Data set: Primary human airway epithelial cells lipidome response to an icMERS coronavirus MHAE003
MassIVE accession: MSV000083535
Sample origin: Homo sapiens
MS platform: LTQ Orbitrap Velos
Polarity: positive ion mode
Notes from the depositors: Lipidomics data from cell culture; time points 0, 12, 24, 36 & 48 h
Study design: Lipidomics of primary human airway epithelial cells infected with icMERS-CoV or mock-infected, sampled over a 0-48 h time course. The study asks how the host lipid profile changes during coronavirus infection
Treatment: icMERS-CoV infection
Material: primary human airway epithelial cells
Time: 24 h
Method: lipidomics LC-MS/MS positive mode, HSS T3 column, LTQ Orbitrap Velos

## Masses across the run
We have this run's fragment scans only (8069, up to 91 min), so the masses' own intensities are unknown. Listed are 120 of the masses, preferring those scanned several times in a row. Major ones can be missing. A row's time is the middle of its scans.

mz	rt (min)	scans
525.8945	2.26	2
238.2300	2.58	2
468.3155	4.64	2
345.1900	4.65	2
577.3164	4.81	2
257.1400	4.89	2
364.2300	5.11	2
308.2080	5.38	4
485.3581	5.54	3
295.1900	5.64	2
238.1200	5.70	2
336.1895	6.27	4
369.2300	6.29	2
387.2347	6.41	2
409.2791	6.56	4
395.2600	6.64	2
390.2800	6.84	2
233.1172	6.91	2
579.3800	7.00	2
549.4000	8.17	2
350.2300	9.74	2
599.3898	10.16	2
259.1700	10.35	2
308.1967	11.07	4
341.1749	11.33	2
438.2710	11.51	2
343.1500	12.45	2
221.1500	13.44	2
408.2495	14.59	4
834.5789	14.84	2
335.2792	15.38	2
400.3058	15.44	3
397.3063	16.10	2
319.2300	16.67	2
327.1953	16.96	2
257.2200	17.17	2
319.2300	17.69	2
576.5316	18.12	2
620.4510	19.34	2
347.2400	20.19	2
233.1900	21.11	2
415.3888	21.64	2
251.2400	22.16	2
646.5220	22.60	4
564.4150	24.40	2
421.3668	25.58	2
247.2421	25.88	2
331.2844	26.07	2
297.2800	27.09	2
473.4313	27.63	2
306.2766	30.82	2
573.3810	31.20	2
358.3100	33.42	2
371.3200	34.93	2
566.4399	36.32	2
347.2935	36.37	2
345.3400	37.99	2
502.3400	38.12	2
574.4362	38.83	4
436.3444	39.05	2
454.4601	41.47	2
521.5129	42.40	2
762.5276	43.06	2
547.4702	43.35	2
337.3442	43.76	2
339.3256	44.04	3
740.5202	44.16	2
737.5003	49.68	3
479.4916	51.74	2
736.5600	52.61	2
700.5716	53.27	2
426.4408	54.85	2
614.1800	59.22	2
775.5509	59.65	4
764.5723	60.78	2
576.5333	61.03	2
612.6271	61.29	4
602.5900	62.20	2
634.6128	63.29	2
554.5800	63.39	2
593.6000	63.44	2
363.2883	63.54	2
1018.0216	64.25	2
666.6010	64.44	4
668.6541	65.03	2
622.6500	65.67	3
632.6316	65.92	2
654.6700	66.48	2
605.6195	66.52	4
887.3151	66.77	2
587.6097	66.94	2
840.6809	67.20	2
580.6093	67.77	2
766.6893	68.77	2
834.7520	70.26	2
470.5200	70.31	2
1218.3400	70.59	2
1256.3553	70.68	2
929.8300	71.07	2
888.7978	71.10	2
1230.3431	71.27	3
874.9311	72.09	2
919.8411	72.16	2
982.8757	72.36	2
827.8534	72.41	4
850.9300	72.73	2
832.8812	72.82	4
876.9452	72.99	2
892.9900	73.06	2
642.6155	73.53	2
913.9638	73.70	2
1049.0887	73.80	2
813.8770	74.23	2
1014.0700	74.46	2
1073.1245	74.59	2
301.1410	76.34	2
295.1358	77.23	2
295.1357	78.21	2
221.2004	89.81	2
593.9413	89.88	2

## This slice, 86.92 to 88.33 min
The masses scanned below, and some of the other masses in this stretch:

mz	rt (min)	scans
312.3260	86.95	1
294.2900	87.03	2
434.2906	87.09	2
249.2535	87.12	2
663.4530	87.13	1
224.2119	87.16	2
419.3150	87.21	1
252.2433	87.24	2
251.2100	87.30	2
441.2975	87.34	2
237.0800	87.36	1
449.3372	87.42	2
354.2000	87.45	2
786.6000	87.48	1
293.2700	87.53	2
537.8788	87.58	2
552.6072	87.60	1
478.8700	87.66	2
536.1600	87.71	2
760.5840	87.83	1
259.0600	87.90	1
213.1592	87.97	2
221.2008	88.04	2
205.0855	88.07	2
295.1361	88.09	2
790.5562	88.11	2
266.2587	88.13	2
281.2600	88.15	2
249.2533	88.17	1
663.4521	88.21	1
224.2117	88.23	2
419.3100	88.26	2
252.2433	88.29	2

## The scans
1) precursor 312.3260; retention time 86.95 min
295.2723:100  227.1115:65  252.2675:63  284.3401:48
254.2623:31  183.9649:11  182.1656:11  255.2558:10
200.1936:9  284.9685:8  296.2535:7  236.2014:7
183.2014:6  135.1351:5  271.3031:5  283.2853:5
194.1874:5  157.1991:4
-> Tentative composition C20H42NO+. Much of the strong signal is not assigned to this ion.

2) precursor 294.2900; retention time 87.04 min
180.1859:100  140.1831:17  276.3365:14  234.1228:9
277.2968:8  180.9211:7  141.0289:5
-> Ion C18H36N3+, likely [M+H]+ of C18H35N3; structure open. A better scan would help confirm this.

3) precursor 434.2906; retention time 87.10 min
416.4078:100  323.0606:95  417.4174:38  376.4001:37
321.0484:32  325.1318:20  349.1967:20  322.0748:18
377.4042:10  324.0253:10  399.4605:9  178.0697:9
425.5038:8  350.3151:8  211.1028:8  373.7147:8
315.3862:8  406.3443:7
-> Tentative composition C25H40NO5+. A better scan would help confirm this. Much of the strong signal is not assigned to this ion.

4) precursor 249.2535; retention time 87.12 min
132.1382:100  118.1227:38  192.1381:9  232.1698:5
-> By mass alone: 132.1382 C7H18NO+, 118.1227 C6H16NO+.

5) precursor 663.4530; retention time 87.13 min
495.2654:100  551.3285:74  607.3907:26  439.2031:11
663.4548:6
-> [M+H]+ of C42H63O4P, probably Tris(2,4-di-tert-butylphenyl)phosphate, CC(C)(C)c1ccc(OP(=O)(Oc2ccc(C(C)(C)C)cc2C(C)(C)C)Oc2ccc(C(C)(C)C)cc2C(C)(C)C)c(C(C)(C)C)c1. Class: Organic phosphoric acids and derivatives.
Assigned peaks:
- 439.2031 = C26H32O4P+
- 495.2654 = C30H40O4P+
- 551.3285 = C34H48O4P+
- 607.3907 = C38H56O4P+
- 663.4548 = precursor
Ranked candidates for C42H63O4P [M+H]+:
- Tris(2,4-di-tert-butylphenyl)phosphate, CC(C)(C)c1ccc(OP(=O)(Oc2ccc(C(C)(C)C)cc2C(C)(C)C)Oc2ccc(C(C)(C)C)cc2C(C)(C)C)c(C(C)(C)C)c1 (0.80)
- tris(3,5-ditert-butylphenyl) phosphate, CC(C)(C)c1cc(OP(=O)(Oc2cc(C(C)(C)C)cc(C(C)(C)C)c2)Oc2cc(C(C)(C)C)cc(C(C)(C)C)c2)cc(C(C)(C)C)c1 (0.04)
- other (0.16)

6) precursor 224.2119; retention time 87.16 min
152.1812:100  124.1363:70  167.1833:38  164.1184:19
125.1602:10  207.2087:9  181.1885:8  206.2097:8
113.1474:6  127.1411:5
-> The ion is C13H26N3+. A better scan would help confirm this. Much of the strong signal is not assigned to this ion.

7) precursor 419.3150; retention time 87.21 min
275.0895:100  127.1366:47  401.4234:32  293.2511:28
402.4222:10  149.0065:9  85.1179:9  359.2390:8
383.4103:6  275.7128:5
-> Tentative composition C26H43O4+. A better scan would help confirm this. Much of the strong signal is not assigned to this ion.

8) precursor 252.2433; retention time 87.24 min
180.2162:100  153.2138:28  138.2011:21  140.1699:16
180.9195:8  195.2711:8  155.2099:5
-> The ion is C15H30N3+. A better scan would help confirm this. Much of the strong signal is not assigned to this ion.

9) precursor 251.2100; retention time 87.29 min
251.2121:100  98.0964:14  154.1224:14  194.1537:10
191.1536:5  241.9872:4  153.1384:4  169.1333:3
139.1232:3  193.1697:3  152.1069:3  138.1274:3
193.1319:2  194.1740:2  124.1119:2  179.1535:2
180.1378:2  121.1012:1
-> By mass alone: 153.1384 C9H17N2+, 138.1274 C9H16N+, 124.1119 C8H14N+, 121.1012 C9H13+, 98.0964 C6H12N+. Formula candidates: C15H27N2O+ 0.25.

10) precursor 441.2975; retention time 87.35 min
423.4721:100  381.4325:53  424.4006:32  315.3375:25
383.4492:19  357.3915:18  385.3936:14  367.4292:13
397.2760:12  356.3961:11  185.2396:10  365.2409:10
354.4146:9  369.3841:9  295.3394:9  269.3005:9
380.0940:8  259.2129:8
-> Tentative composition C26H42NaO4+. Another ion of the same compound would help confirm this.

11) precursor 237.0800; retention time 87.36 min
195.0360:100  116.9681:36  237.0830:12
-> Reads as inorganic or metal-containing ion.

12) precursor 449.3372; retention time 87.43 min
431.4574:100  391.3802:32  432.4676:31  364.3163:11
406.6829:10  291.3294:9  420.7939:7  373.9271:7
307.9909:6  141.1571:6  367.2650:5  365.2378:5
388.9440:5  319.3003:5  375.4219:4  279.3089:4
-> Tentative composition C26H45N2O4+. A better scan would help confirm this.

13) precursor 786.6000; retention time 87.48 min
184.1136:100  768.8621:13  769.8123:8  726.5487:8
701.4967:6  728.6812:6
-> Tentative composition C44H85NO8P+. A better scan would help confirm this.

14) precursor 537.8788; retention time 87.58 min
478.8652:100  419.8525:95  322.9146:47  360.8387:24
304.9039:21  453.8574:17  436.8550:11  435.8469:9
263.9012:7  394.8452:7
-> Reads as inorganic or metal-containing ion.

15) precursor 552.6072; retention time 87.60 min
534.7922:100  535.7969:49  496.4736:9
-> Tentative composition C37H78NO+.

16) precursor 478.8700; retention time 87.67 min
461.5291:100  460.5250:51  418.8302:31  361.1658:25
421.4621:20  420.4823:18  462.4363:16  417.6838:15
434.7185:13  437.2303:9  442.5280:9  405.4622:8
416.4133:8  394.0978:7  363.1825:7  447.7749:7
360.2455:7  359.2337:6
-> Reads as inorganic or metal-containing ion. A better scan would help confirm this.

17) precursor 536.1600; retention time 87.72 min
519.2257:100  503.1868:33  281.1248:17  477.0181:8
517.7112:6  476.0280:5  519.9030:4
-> Reads as siloxane background ion. A better scan would help confirm this.

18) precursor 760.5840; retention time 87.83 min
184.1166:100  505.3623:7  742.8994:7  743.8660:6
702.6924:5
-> The ion is C42H83NO8P+. A better scan would help confirm this. Much of the strong signal is not assigned to this ion.

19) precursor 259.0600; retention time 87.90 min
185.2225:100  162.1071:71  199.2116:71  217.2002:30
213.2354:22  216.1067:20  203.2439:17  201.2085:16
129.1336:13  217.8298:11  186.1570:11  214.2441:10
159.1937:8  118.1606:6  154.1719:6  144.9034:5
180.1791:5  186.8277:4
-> Tentative composition C14H11O5+. A better scan would help confirm this. Much of the strong signal is not assigned to this ion.

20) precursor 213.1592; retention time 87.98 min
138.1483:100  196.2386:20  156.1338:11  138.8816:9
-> Tentative composition C11H21N2O2+.

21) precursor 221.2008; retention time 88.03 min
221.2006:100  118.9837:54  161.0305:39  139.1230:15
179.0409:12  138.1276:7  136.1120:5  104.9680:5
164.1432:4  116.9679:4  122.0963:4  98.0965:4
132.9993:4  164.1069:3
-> Tentative composition C14H25N2+. Another ion of the same compound would help confirm this.

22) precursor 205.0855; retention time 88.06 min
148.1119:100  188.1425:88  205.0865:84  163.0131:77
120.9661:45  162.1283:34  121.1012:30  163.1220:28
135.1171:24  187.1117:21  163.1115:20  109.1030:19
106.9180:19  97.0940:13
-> Unassigned.

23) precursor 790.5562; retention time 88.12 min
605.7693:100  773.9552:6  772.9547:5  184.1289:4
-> Tentative composition C42H81NO10P+. A better scan would help confirm this. Much of the strong signal is not assigned to this ion.

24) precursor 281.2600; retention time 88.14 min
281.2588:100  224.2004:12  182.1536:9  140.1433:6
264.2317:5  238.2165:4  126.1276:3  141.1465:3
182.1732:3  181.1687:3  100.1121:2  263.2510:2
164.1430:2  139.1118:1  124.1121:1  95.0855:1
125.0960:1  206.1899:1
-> Ion C17H33N2O+, likely [M+H]+ of C17H32N2O; structure open.
Assigned peaks:
- 95.0855 = C7H11+
- 100.1121 = C6H14N+
- 124.1121 = C8H14N+
- 125.0960 = C8H13O+
- 126.1276 = C8H16N+
- 139.1118 = C9H15O+
- 140.1433 = C9H18N+
- 164.1430 = C11H18N+
- 181.1687 = C11H21N2+
- 182.1536 = C11H20NO+
- 206.1899 = C14H24N+
- 224.2004 = C14H26NO+
- 238.2165 = C15H28NO+
- 264.2317 = C17H30NO+
- 281.2588 = precursor

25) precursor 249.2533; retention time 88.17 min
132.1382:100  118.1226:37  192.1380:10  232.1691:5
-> By mass alone: 132.1382 C7H18NO+, 118.1226 C6H16NO+.

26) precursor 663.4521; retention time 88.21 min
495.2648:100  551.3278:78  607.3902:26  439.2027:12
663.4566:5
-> [M+H]+ of C42H63O4P, probably Tris(2,4-di-tert-butylphenyl)phosphate, CC(C)(C)c1ccc(OP(=O)(Oc2ccc(C(C)(C)C)cc2C(C)(C)C)Oc2ccc(C(C)(C)C)cc2C(C)(C)C)c(C(C)(C)C)c1. Class: Organic phosphoric acids and derivatives.
Assigned peaks:
- 439.2027 = C26H32O4P+
- 495.2648 = C30H40O4P+
- 551.3278 = C34H48O4P+
- 607.3902 = C38H56O4P+
- 663.4566 = precursor
Ranked candidates for C42H63O4P [M+H]+:
- Tris(2,4-di-tert-butylphenyl)phosphate, CC(C)(C)c1ccc(OP(=O)(Oc2ccc(C(C)(C)C)cc2C(C)(C)C)Oc2ccc(C(C)(C)C)cc2C(C)(C)C)c(C(C)(C)C)c1 (0.80)
- tris(3,5-ditert-butylphenyl) phosphate, CC(C)(C)c1cc(OP(=O)(Oc2cc(C(C)(C)C)cc(C(C)(C)C)c2)Oc2cc(C(C)(C)C)cc(C(C)(C)C)c2)cc(C(C)(C)C)c1 (0.04)
- other (0.16)

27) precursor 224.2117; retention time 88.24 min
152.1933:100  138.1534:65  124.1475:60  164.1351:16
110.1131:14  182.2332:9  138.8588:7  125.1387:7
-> The ion is C13H26N3+. A better scan would help confirm this. Much of the strong signal is not assigned to this ion.

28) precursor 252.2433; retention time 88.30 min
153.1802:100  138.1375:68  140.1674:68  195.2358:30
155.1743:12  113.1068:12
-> The ion is C15H30N3+. A better scan would help confirm this. Much of the strong signal is not assigned to this ion.

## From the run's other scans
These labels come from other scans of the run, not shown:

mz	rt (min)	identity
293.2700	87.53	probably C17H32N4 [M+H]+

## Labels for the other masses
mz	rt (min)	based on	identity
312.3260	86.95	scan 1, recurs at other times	tentatively C20H42NO+ (the spectrum may be mixed) (perhaps background, or a peak's tail)
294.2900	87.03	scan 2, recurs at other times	probably C18H35N3 [M+H]+ (perhaps background, or a peak's tail)
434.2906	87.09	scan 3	tentatively C25H40NO5+ (the spectrum may be mixed)
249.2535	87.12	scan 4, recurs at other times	unknown (perhaps background, or a peak's tail)
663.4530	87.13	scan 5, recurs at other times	likely Tris(2,4-di-tert-butylphenyl)phosphate, C42H63O4P [M+H]+, usually a lab contaminant (perhaps background, or a peak's tail)
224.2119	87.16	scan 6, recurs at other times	probably C13H26N3+ (the spectrum may be mixed) (perhaps background, or a peak's tail)
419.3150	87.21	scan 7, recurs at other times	tentatively C26H43O4+ (the spectrum may be mixed) (perhaps background, or a peak's tail)
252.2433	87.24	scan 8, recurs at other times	probably C15H30N3+ (the spectrum may be mixed) (perhaps background, or a peak's tail)
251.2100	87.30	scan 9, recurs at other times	unknown (perhaps background, or a peak's tail)
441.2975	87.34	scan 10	tentatively C26H42NaO4+
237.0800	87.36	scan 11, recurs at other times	probably an inorganic or metal-containing ion (perhaps background, or a peak's tail)
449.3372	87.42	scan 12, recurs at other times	tentatively C26H45N2O4+ (perhaps background, or a peak's tail)
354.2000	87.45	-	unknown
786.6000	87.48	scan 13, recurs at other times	tentatively C44H85NO8P+ (perhaps background, or a peak's tail)
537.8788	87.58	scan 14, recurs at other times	probably an inorganic or metal-containing ion (perhaps background, or a peak's tail)
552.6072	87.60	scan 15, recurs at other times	tentatively C37H78NO+ (perhaps background, or a peak's tail)
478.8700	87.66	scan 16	probably an inorganic or metal-containing ion
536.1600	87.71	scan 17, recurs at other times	probably a siloxane background ion (perhaps background, or a peak's tail)
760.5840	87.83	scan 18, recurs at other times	probably C42H83NO8P+ (the spectrum may be mixed) (perhaps background, or a peak's tail)
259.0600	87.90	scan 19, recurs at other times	tentatively C14H11O5+ (the spectrum may be mixed) (perhaps background, or a peak's tail)
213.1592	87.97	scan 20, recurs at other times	tentatively C11H21N2O2+ (perhaps background, or a peak's tail)
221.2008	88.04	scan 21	tentatively C14H25N2+
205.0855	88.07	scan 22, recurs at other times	unknown (perhaps background, or a peak's tail)
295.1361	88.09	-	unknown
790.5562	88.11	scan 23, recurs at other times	tentatively C42H81NO10P+ (the spectrum may be mixed) (perhaps background, or a peak's tail)
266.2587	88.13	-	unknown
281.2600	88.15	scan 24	probably C17H32N2O [M+H]+
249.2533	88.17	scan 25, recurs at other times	unknown (perhaps background, or a peak's tail)
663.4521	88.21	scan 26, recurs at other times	likely Tris(2,4-di-tert-butylphenyl)phosphate, C42H63O4P [M+H]+, usually a lab contaminant (perhaps background, or a peak's tail)
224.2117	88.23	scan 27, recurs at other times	probably C13H26N3+ (the spectrum may be mixed) (perhaps background, or a peak's tail)
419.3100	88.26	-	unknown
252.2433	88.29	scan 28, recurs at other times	probably C15H30N3+ (the spectrum may be mixed) (perhaps background, or a peak's tail)